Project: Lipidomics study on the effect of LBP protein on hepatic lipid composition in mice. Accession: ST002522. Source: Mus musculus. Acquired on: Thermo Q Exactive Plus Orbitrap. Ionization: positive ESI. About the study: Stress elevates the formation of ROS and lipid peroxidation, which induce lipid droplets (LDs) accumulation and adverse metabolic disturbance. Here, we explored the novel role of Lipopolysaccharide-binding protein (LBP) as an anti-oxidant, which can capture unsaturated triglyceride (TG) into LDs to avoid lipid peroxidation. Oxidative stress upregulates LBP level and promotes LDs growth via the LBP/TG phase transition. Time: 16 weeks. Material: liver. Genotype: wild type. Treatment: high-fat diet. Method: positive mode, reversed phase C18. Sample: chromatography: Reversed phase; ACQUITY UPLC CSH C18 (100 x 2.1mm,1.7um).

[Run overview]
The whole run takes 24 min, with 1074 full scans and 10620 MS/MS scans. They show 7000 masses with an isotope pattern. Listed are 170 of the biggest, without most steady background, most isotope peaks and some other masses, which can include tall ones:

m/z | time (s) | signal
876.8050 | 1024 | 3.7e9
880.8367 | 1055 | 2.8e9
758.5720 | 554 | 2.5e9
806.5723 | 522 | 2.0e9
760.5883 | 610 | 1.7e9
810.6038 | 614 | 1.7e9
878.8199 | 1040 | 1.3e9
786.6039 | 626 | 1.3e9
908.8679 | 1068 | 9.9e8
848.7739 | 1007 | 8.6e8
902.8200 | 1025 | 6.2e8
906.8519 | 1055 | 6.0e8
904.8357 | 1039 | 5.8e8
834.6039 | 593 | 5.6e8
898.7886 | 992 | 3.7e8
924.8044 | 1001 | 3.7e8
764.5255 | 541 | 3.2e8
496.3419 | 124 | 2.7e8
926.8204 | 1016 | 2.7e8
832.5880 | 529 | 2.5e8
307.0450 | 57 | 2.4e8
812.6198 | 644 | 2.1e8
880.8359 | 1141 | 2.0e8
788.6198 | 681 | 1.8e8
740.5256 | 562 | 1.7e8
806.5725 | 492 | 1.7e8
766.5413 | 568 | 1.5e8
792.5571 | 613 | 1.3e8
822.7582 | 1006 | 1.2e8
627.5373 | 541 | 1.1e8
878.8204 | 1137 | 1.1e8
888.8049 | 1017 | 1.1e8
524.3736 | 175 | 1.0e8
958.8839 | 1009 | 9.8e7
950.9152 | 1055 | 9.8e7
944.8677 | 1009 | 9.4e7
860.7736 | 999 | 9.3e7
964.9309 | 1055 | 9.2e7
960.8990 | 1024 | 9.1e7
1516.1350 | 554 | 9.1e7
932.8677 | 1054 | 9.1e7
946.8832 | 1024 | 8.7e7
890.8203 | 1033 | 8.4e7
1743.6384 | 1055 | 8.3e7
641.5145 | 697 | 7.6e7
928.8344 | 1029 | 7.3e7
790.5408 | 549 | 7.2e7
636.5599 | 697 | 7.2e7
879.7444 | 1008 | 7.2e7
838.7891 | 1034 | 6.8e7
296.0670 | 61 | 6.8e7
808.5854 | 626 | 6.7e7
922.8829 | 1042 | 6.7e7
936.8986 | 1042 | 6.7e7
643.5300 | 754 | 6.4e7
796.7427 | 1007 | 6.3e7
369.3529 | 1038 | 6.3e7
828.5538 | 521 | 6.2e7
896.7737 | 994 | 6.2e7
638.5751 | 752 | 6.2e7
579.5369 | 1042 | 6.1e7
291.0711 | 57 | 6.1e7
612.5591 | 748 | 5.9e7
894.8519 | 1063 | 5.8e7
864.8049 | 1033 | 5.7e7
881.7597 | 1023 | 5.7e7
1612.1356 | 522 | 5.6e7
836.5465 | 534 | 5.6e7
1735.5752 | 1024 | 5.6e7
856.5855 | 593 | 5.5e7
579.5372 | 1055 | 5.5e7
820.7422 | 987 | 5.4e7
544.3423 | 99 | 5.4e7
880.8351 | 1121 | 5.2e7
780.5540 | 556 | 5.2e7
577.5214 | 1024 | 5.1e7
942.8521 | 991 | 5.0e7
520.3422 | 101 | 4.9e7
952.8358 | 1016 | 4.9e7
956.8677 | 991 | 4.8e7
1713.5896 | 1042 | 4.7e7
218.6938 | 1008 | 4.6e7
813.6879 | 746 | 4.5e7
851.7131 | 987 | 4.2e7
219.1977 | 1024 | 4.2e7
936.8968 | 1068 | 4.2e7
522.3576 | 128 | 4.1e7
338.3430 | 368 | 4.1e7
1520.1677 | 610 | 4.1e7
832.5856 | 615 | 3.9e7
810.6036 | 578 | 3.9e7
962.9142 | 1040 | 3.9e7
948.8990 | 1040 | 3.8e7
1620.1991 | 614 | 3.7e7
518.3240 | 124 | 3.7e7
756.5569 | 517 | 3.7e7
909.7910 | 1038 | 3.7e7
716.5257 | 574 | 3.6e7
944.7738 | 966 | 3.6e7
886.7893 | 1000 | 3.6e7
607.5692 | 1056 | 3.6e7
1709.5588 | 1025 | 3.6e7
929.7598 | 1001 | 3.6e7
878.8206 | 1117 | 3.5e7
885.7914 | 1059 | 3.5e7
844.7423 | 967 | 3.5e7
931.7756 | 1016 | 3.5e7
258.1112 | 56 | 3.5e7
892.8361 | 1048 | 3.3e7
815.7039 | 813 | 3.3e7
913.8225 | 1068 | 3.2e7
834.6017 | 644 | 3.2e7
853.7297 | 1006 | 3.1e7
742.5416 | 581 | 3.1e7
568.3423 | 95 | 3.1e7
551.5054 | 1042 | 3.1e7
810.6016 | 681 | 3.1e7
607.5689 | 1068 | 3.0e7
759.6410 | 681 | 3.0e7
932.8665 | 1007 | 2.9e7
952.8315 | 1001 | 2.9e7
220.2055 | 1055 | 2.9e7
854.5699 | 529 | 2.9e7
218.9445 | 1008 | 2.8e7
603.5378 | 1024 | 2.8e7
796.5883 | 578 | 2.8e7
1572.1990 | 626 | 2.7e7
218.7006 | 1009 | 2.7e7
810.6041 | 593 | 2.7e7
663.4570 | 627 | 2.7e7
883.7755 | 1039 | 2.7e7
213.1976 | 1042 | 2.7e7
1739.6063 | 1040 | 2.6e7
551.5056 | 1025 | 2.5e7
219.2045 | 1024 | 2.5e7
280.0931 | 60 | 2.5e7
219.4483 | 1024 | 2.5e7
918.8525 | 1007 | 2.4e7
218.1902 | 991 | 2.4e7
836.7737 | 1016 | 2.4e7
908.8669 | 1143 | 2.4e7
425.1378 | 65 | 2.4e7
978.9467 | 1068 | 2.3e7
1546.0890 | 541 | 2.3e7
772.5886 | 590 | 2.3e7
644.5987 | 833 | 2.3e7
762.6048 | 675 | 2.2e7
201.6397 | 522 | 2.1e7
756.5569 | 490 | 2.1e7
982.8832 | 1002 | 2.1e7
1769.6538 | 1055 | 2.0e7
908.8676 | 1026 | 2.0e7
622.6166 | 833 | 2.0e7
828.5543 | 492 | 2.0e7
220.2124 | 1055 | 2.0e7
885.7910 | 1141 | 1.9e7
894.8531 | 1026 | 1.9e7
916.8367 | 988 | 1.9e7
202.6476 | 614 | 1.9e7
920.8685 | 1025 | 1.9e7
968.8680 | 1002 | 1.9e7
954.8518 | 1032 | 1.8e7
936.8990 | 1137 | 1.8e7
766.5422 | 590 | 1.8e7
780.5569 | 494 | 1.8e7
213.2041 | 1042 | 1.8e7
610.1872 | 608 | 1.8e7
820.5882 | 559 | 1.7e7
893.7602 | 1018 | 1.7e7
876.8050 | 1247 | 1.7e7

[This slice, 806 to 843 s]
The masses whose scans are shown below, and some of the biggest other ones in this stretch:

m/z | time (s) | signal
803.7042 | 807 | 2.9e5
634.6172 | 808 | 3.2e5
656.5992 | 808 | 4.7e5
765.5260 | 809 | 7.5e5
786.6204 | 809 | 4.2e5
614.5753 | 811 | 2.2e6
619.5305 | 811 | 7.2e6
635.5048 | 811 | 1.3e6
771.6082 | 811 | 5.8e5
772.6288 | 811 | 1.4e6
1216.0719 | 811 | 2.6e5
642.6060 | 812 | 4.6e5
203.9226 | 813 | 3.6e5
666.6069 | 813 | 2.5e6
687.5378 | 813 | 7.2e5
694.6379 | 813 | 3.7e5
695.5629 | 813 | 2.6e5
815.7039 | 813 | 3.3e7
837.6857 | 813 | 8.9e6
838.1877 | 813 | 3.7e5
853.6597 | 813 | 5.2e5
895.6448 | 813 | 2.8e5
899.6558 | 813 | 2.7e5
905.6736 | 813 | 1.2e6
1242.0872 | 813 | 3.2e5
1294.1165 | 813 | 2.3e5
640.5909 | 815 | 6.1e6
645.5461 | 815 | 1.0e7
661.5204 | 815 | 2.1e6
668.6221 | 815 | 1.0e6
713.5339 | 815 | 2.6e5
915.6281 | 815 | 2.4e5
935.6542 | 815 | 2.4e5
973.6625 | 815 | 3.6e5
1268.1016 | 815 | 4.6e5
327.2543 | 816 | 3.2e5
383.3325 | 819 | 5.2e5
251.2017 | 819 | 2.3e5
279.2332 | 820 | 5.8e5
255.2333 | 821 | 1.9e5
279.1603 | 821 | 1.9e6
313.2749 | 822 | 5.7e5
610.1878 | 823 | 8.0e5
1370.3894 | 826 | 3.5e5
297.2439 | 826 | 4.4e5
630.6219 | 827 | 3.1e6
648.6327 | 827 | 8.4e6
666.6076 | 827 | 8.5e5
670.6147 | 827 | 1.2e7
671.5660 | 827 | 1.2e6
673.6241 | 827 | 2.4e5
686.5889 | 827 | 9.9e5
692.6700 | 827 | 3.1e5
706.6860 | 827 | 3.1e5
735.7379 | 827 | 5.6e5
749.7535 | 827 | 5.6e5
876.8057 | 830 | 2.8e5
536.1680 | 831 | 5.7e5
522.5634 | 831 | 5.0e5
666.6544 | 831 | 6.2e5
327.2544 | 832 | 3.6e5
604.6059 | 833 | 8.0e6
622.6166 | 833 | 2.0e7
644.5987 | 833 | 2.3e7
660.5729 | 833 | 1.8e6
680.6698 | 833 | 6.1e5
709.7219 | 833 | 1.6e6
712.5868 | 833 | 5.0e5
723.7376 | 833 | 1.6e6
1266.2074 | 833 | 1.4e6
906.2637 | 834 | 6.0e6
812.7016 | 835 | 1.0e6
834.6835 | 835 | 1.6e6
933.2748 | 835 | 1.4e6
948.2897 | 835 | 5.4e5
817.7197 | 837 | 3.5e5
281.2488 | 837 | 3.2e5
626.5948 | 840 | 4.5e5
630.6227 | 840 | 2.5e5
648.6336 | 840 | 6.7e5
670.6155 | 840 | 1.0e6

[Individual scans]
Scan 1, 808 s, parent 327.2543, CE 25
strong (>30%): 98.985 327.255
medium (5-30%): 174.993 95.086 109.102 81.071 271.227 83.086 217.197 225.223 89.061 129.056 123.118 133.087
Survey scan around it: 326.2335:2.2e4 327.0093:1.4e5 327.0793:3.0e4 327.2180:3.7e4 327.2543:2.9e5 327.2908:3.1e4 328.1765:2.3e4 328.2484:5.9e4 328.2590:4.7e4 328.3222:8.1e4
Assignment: Ion formula C19H35O4+; adduct and structure open. A better scan would help confirm this.

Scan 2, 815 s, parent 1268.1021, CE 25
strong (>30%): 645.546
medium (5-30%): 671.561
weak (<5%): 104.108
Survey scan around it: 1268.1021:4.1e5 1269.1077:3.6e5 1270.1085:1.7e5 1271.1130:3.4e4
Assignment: Best ion formula, uncertain: C78H148NaO10+. Some main peaks are unassigned, so the spectrum may be mixed.

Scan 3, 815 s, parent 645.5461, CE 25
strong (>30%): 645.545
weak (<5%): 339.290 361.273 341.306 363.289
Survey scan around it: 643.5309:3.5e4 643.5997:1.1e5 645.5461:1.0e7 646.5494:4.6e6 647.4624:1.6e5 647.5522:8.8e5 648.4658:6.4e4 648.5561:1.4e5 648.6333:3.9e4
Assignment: Best ion formula, uncertain: C39H74NaO5+.
Fragment ions: 339.290: C19H40NaO3+; 363.289: C21H40NaO3+; 645.545: C39H74NaO5+ (precursor)

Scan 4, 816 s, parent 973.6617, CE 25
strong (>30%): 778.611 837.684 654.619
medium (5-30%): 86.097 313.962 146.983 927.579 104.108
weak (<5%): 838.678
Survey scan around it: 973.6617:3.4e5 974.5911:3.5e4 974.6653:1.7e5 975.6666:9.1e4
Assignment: Fragments with one fitting formula: 104.108 C5H14NO+, 86.097 C5H12N+.

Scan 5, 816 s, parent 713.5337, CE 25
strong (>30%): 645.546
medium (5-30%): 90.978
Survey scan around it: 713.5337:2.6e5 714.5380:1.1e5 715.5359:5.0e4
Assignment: Ranked ion formulas (unconfirmed): C39H73N2O9+, score 0.51.

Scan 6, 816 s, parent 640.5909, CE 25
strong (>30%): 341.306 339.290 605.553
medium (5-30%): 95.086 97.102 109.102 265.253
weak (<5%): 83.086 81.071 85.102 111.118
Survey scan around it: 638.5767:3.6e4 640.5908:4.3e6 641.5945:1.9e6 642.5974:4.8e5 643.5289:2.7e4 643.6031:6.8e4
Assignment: Comes out with scan 3, and the two masses fit one molecule, C39H74O5, as [M+Na]+ there and [M+NH4]+ here. The fragments point to diacylglycerol: DG 18:0_18:1, C39H74O5, [M+NH4]+. Double-bond positions are not determined.
Fragment ions: 81.071: C6H9+; 83.086: C6H11+; 95.086: C7H11+; 97.102: C7H13+; 109.102: C8H13+; 605.553: C39H73O4+ loss of H2O + NH3

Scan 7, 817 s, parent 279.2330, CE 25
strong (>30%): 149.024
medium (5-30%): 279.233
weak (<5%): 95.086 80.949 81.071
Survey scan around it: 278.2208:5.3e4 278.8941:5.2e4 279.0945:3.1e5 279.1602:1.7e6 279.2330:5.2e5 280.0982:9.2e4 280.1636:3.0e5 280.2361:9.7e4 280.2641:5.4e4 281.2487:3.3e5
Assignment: Ion formula C18H31O2+; adduct and structure open. Some main peaks are unassigned, so the spectrum may be mixed. The spectrum may be mixed.

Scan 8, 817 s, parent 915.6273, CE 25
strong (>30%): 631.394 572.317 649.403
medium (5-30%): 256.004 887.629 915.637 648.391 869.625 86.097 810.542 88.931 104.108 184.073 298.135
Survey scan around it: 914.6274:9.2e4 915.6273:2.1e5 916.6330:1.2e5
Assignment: Ion formula C52H93KO8P+; adduct and structure open. This ion alone may not settle the call.
Fragment ions: 631.394: C35H61KO5P+; 649.403: C35H63KO6P+; 869.625: C51H91KO6P+ loss of CH2O2; 915.637: C52H93KO8P+ (precursor)

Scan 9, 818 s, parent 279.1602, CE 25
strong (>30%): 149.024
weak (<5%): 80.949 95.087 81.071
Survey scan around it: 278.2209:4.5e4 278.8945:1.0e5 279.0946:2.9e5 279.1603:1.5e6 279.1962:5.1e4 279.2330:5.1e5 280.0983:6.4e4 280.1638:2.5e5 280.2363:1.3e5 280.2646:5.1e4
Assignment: C16H23O4+; most likely C16H22O4 as [M+H]+. No structure assigned. Likely class: Benzene and substituted derivatives.
Fragment ions: 149.024: C8H5O3+

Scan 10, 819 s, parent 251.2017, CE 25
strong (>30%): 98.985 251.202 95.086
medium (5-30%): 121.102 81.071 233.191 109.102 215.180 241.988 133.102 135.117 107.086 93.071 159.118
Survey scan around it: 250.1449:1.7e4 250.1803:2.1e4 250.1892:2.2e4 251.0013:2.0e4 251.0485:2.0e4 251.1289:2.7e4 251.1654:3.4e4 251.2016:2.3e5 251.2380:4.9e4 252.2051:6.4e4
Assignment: Ion formula C16H27O2+; adduct and structure open.
Fragment ions: 81.071: C6H9+; 93.071: C7H9+; 95.086: C7H11+; 107.086: C8H11+; 109.102: C8H13+; 121.102: C9H13+; 133.102: C10H13+; 135.117: C10H15+; 215.180: C16H23+ loss of 2 H2O; 233.191: C16H25O+ loss of H2O; 251.202: C16H27O2+ (precursor)

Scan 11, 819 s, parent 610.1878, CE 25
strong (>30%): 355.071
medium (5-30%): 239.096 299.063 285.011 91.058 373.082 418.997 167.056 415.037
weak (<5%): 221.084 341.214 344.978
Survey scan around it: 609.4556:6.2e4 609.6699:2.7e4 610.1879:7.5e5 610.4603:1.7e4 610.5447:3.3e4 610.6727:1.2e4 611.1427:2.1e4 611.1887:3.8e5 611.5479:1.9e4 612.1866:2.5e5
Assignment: Reads as siloxane background ion.

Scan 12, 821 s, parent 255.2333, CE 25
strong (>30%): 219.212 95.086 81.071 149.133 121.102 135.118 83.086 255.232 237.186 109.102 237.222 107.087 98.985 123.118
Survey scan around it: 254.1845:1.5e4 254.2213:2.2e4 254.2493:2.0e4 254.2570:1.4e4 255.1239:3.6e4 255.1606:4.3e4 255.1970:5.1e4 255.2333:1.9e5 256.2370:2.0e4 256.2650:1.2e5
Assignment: Ranked ion formulas (unconfirmed): C16H31O2+, score 0.87. Assuming C16H31O2+: fragments: 219.212 C16H27+, 135.118 C10H15+, 123.118 C9H15+, 121.102 C9H13+, 109.102 C8H13+, 107.087 C8H11+, 95.086 C7H11+, 83.086 C6H11+, 81.071 C6H9+.

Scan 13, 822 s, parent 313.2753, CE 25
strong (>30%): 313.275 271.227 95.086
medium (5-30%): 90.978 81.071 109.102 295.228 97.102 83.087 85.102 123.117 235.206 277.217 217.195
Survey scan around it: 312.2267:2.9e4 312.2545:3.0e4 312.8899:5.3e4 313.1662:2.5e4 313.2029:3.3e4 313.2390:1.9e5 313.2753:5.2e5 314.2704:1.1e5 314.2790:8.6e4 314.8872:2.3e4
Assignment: Ion formula C19H37O3+; adduct and structure open.
Fragment ions: 81.071: C6H9+; 83.087: C6H11+; 85.102: C6H13+; 95.086: C7H11+; 97.102: C7H13+; 109.102: C8H13+; 123.117: C9H15+; 313.275: C19H37O3+ (precursor)

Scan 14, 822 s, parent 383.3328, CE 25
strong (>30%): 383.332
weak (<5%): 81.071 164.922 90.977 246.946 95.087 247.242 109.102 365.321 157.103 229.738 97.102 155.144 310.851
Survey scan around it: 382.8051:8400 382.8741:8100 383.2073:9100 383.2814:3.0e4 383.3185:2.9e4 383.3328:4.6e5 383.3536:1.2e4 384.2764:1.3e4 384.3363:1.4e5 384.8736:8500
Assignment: Ion formula C27H43O+; adduct and structure open.

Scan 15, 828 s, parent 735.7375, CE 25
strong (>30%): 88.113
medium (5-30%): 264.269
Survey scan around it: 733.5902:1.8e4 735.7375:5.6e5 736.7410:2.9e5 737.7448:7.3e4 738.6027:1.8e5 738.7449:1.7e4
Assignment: Fragments with one fitting formula: 88.113 C5H14N+. Ranked ion formulas (unconfirmed): C47H95N2O3+, score 0.38.

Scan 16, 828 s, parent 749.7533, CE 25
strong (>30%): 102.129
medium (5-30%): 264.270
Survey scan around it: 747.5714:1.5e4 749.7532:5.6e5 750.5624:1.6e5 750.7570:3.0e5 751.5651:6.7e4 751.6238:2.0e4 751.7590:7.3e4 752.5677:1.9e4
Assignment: Ranked ion formulas (unconfirmed): C48H97N2O3+, score 0.54. Top candidate: [M+H]+ of C48H96N2O3. Assuming C48H97N2O3+: fragment formulas: 264.270 C18H34N+, 102.129 C6H16N+.

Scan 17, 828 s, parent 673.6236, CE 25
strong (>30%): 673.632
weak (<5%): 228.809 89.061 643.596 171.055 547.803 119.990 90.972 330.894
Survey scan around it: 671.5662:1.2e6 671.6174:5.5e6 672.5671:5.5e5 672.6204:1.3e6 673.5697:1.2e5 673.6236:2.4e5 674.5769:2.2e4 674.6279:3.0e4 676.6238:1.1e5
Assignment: Reads as inorganic or metal-containing ion.

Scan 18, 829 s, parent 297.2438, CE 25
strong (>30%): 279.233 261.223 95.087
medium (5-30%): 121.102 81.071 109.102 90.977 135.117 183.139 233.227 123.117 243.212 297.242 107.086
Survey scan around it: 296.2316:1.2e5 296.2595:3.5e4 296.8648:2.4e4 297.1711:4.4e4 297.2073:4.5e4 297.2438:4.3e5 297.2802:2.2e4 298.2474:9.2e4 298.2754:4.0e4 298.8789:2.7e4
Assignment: Ion formula C18H33O3+; adduct and structure open.
Fragment ions: 81.071: C6H9+; 95.087: C7H11+; 107.086: C8H11+; 109.102: C8H13+; 121.102: C9H13+; 123.117: C9H15+; 135.117: C10H15+; 183.139: C11H19O2+; 261.223: C18H29O+ loss of 2 H2O; 297.242: C18H33O3+ (precursor)

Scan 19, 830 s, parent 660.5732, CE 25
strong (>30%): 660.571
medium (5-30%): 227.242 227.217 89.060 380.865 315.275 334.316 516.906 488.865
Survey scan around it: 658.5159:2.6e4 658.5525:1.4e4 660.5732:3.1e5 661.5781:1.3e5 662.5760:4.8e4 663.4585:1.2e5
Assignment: Best ion formula, uncertain: C40H79KNO3+. This ion alone may not settle the call.

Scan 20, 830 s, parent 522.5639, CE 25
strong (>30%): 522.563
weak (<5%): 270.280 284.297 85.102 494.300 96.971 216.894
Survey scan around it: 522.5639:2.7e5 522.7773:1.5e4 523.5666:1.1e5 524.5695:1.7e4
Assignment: Best ion formula, uncertain: C35H72NO+. A better scan would help confirm this.

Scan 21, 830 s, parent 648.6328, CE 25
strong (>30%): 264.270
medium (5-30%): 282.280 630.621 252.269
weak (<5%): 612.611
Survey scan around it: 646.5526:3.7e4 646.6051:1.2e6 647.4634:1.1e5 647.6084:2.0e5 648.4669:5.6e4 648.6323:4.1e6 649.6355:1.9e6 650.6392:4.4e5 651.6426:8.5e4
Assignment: The fragments point to ceramide: Cer 18:1;O2/24:1, C42H81NO3, [M+H]+. Double-bond positions are not determined.
Fragment ions: 612.611: C42H78NO+ loss of 2 H2O; 630.621: C42H80NO2+ loss of H2O

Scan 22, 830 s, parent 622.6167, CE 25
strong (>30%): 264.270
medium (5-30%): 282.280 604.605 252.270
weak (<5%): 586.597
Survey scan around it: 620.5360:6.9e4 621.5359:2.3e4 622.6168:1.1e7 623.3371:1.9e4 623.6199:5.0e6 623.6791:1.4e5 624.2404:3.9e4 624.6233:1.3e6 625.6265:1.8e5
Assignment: Appears at about the same time as scan 19, and together they fit one molecule, C40H79NO3, as [M+K]+ there and [M+H]+ here. [M+H]+ of Cer 18:1;O2/22:0, C40H79NO3 (rule-based lipid annotation). Double-bond positions are not determined.
Fragment ions: 252.270: C17H34N+

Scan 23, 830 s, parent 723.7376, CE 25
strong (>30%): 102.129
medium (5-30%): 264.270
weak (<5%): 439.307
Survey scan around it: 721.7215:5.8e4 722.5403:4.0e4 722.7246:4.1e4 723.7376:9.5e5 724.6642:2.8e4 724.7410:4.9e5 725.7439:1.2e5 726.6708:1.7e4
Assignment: Fragments with one fitting formula: 102.129 C6H16N+. Ranked ion formulas (unconfirmed): C46H95N2O3+, score 0.43.

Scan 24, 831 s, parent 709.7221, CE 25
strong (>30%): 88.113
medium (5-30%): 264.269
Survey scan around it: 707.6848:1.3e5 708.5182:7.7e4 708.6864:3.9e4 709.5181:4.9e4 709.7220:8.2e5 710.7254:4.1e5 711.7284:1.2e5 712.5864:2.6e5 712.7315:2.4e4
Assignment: Fragments with one fitting formula: 88.113 C5H14N+. Ranked ion formulas (unconfirmed): C45H93N2O3+, score 0.53. Top candidate: [M+H]+ of C45H92N2O3.

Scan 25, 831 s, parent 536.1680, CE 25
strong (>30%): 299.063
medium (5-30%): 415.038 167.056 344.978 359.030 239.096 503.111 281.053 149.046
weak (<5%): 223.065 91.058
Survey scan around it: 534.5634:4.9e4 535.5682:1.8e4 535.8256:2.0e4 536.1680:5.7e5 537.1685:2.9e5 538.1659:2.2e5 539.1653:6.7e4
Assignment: Reads as siloxane background ion.

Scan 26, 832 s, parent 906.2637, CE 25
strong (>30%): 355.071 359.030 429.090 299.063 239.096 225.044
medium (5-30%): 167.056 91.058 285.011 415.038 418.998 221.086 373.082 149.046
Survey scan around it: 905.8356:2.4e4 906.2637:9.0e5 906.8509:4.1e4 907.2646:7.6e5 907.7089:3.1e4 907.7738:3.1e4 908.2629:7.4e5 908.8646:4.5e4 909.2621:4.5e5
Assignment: Reads as siloxane background ion.

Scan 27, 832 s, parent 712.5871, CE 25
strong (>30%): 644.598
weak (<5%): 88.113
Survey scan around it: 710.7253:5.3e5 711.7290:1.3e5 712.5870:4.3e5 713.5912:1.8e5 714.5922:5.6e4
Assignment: Ranked ion formulas (unconfirmed): C40H78N3O7+, score 0.12.

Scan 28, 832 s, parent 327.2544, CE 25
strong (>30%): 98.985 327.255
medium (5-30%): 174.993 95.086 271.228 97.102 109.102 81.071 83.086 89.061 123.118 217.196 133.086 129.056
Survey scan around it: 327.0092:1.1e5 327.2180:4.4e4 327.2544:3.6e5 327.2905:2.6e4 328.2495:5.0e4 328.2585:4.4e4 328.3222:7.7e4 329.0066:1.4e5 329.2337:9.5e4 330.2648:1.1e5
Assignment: Ion formula C19H35O4+; adduct and structure open. A better scan would help confirm this.

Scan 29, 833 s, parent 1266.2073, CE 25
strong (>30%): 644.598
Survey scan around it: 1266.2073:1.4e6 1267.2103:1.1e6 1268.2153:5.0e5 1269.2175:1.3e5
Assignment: Appears at about the same time as scan 22, and together they fit one molecule, C40H79NO3, as [M+H]+ there and [2M+Na]+ here. The ion is then C80H158N2NaO6+.

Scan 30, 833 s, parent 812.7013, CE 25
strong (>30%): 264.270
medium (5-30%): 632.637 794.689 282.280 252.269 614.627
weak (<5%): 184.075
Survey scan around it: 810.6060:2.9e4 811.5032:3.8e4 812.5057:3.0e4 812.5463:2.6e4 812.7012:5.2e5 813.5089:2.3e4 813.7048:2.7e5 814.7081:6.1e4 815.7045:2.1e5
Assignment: The fragments point to hexosylceramide: HexCer 18:1;O2/24:0, C48H93NO8, [M+H]+. Double-bond positions are not determined.
Fragment ions: 614.627: C42H80NO+

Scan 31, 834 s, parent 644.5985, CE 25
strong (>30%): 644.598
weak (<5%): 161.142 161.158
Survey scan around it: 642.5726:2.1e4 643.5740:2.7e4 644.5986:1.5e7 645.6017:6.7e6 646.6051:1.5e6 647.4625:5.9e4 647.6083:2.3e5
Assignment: Appears at about the same time as scan 22, and the two masses fit one molecule, C40H79NO3, as [M+H]+ there and [M+Na]+ here. A weak lead: Cer 40:1;O2, C40H79NO3, [M+Na]+. This ion alone may not settle the call.

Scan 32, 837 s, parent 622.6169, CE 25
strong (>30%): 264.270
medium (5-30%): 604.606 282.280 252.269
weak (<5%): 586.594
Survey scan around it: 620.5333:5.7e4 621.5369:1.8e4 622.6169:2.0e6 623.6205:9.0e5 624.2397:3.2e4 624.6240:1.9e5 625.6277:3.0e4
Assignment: Elutes with scan 19, and the two masses fit one molecule, C40H79NO3, as [M+K]+ there and [M+H]+ here. Cer 18:1;O2/22:0, C40H79NO3, [M+H]+; ceramide by its class-specific fragments. Double-bond positions are not determined.
Fragment ions: 604.606: C40H78NO2+ loss of H2O

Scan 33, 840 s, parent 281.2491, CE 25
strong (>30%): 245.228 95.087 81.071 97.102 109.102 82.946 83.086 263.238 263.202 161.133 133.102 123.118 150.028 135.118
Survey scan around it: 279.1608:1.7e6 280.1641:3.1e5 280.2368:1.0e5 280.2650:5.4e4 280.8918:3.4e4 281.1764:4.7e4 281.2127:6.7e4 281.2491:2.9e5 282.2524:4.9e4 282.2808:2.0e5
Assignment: Ion formula C18H33O2+; adduct and structure open. Likely class: Fatty Acyls.
Fragment ions: 81.071: C6H9+; 83.086: C6H11+; 95.087: C7H11+; 97.102: C7H13+; 109.102: C8H13+; 123.118: C9H15+; 133.102: C10H13+; 135.118: C10H15+; 245.228: C18H29+ loss of 2 H2O

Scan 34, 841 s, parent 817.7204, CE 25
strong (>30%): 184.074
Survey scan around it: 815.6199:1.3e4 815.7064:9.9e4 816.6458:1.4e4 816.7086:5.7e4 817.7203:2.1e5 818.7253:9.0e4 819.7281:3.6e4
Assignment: [M+H]+ of SM 42:0;O2, C47H97N2O6P (rule-based lipid annotation).
Fragment ions: 184.074: C5H15NO4P+

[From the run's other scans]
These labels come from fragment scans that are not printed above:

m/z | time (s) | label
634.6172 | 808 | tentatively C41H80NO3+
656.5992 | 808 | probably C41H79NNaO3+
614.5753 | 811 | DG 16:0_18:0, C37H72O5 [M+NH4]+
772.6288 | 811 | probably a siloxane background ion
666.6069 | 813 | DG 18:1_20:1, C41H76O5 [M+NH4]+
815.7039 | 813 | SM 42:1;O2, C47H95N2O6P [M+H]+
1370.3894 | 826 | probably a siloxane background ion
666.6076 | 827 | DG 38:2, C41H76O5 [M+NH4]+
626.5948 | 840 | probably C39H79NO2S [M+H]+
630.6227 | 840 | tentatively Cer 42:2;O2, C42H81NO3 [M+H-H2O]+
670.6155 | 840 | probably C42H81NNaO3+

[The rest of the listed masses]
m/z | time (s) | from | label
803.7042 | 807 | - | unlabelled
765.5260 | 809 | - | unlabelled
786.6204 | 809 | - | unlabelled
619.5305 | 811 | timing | probably [M+Na]+ of the molecule that gives 614.5753 (DG 16:0_18:0)
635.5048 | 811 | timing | probably [M+K]+ of the molecule that gives 614.5753 (DG 16:0_18:0)
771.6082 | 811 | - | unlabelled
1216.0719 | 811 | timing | probably [2M+Na]+ of the molecule that gives 614.5753 (DG 16:0_18:0)
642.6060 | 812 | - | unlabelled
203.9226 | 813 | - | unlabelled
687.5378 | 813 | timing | probably [M+K]+ of the molecule that gives 666.6069 (DG 18:1_20:1)
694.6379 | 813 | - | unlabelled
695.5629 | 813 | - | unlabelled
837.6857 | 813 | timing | probably [M+Na]+ of the molecule that gives 815.7039 (SM 42:1;O2)
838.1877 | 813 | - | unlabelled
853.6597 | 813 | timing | probably [M+K]+ of the molecule that gives 815.7039 (SM 42:1;O2)
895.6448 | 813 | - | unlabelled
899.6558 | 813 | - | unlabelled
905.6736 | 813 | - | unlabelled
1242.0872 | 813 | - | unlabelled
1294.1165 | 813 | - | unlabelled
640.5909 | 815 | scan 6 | DG 18:0_18:1, C39H74O5 [M+NH4]+
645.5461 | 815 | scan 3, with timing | probably [M+Na]+ of the molecule that gives 640.5909 (DG 18:0_18:1)
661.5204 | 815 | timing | probably [M+K]+ of the molecule that gives 640.5909 (DG 18:0_18:1)
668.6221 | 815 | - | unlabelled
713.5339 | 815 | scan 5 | unlabelled
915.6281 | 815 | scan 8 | probably C52H93KO8P+
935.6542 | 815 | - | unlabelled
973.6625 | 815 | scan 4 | unlabelled
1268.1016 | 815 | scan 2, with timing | probably [2M+Na]+ of the molecule that gives 640.5909 (DG 18:0_18:1)
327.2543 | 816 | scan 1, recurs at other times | probably C19H35O4+ (perhaps background, or a peak's tail)
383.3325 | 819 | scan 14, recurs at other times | probably C27H43O+ (perhaps background, or a peak's tail)
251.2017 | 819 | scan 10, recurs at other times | C16H27O2+ (perhaps background, or a peak's tail)
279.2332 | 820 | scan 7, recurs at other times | probably C18H31O2+ (the spectrum may be mixed) (perhaps background, or a peak's tail)
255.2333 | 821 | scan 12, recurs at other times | unlabelled (perhaps background, or a peak's tail)
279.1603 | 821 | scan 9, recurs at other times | probably C16H22O4 [M+H]+ (perhaps background, or a peak's tail)
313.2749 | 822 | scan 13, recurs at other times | C19H37O3+ (perhaps background, or a peak's tail)
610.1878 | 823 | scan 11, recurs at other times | probably a siloxane background ion (perhaps background, or a peak's tail)
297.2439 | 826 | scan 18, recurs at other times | C18H33O3+ (perhaps background, or a peak's tail)
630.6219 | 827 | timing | probably [M+H-H2O]+ of the molecule that gives 648.6327 (Cer 18:1;O2/24:1)
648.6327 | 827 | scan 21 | Cer 18:1;O2/24:1, C42H81NO3 [M+H]+
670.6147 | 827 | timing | probably [M+Na]+ of the molecule that gives 648.6327 (Cer 18:1;O2/24:1)
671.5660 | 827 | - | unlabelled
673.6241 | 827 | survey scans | probably an isotope peak of 670.6147
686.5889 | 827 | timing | probably [M+K]+ of the molecule that gives 648.6327 (Cer 18:1;O2/24:1)
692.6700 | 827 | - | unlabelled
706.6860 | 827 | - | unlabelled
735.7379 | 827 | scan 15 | unlabelled
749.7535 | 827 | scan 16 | unlabelled
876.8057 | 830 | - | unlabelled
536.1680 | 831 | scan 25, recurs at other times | probably a siloxane background ion (perhaps background, or a peak's tail)
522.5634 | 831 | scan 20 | tentatively C35H72NO+
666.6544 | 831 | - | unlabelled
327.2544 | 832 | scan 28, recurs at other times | probably C19H35O4+ (perhaps background, or a peak's tail)
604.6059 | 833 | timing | probably [M+H-H2O]+ of the molecule that gives 622.6166 (Cer 18:1;O2/22:0)
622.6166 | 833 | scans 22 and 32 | Cer 18:1;O2/22:0, C40H79NO3 [M+H]+
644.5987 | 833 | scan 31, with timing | probably [M+Na]+ of the molecule that gives 622.6166 (Cer 18:1;O2/22:0)
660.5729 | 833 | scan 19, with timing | probably [M+K]+ of the molecule that gives 622.6166 (Cer 18:1;O2/22:0)
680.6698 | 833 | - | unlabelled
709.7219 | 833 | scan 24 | unlabelled
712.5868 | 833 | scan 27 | unlabelled
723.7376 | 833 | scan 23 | unlabelled
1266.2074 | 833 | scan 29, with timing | probably [2M+Na]+ of the molecule that gives 622.6166 (Cer 18:1;O2/22:0)
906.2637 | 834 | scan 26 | probably a siloxane background ion
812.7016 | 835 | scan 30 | HexCer 18:1;O2/24:0, C48H93NO8 [M+H]+
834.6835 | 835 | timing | probably [M+Na]+ of the molecule that gives 812.7016 (HexCer 18:1;O2/24:0)
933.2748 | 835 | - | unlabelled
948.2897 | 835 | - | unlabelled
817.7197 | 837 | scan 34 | SM 42:0;O2, C47H97N2O6P [M+H]+
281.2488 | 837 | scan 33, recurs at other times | C18H33O2+ (perhaps background, or a peak's tail)
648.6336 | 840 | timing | probably [M+H]+ of the molecule that gives 630.6227 (tentatively Cer 42:2;O2)

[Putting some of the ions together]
- At 811 s, 4 masses probably come from one molecule, DG 16:0_18:0 (C37H72O5): 614.5753 [M+NH4]+, 619.5305 [M+Na]+, 635.5048 [M+K]+ and 1216.0719 [2M+Na]+.
- At 813 s, 3 masses probably come from one molecule, SM 42:1;O2 (C47H95N2O6P): 815.7039 [M+H]+, 837.6857 [M+Na]+ and 853.6597 [M+K]+.
- At 813 s, 2 masses probably come from one molecule, DG 18:1_20:1 (C41H76O5): 666.6069 [M+NH4]+ and 687.5378 [M+K]+.
- At 815 s, 4 masses probably come from one molecule, DG 18:0_18:1 (C39H74O5): 640.5909 [M+NH4]+, 645.5461 [M+Na]+, 661.5204 [M+K]+ and 1268.1016 [2M+Na]+.
- At 827 s, 4 masses probably come from one molecule, Cer 18:1;O2/24:1 (C42H81NO3): 648.6327 [M+H]+, 670.6147 [M+Na]+, 686.5889 [M+K]+ and 630.6219 [M+H-H2O]+.
- At 833 s, 5 masses probably come from one molecule, Cer 18:1;O2/22:0 (C40H79NO3): 622.6166 [M+H]+, 644.5987 [M+Na]+, 660.5729 [M+K]+, 604.6059 [M+H-H2O]+ and 1266.2074 [2M+Na]+.
- At 835 s, 2 masses probably come from one molecule, HexCer 18:1;O2/24:0 (C48H93NO8): 812.7016 [M+H]+ and 834.6835 [M+Na]+.
- At 840 s, 2 masses probably come from one molecule, tentatively Cer 42:2;O2 (C42H81NO3): 630.6227 [M+H-H2O]+ and 648.6336 [M+H]+.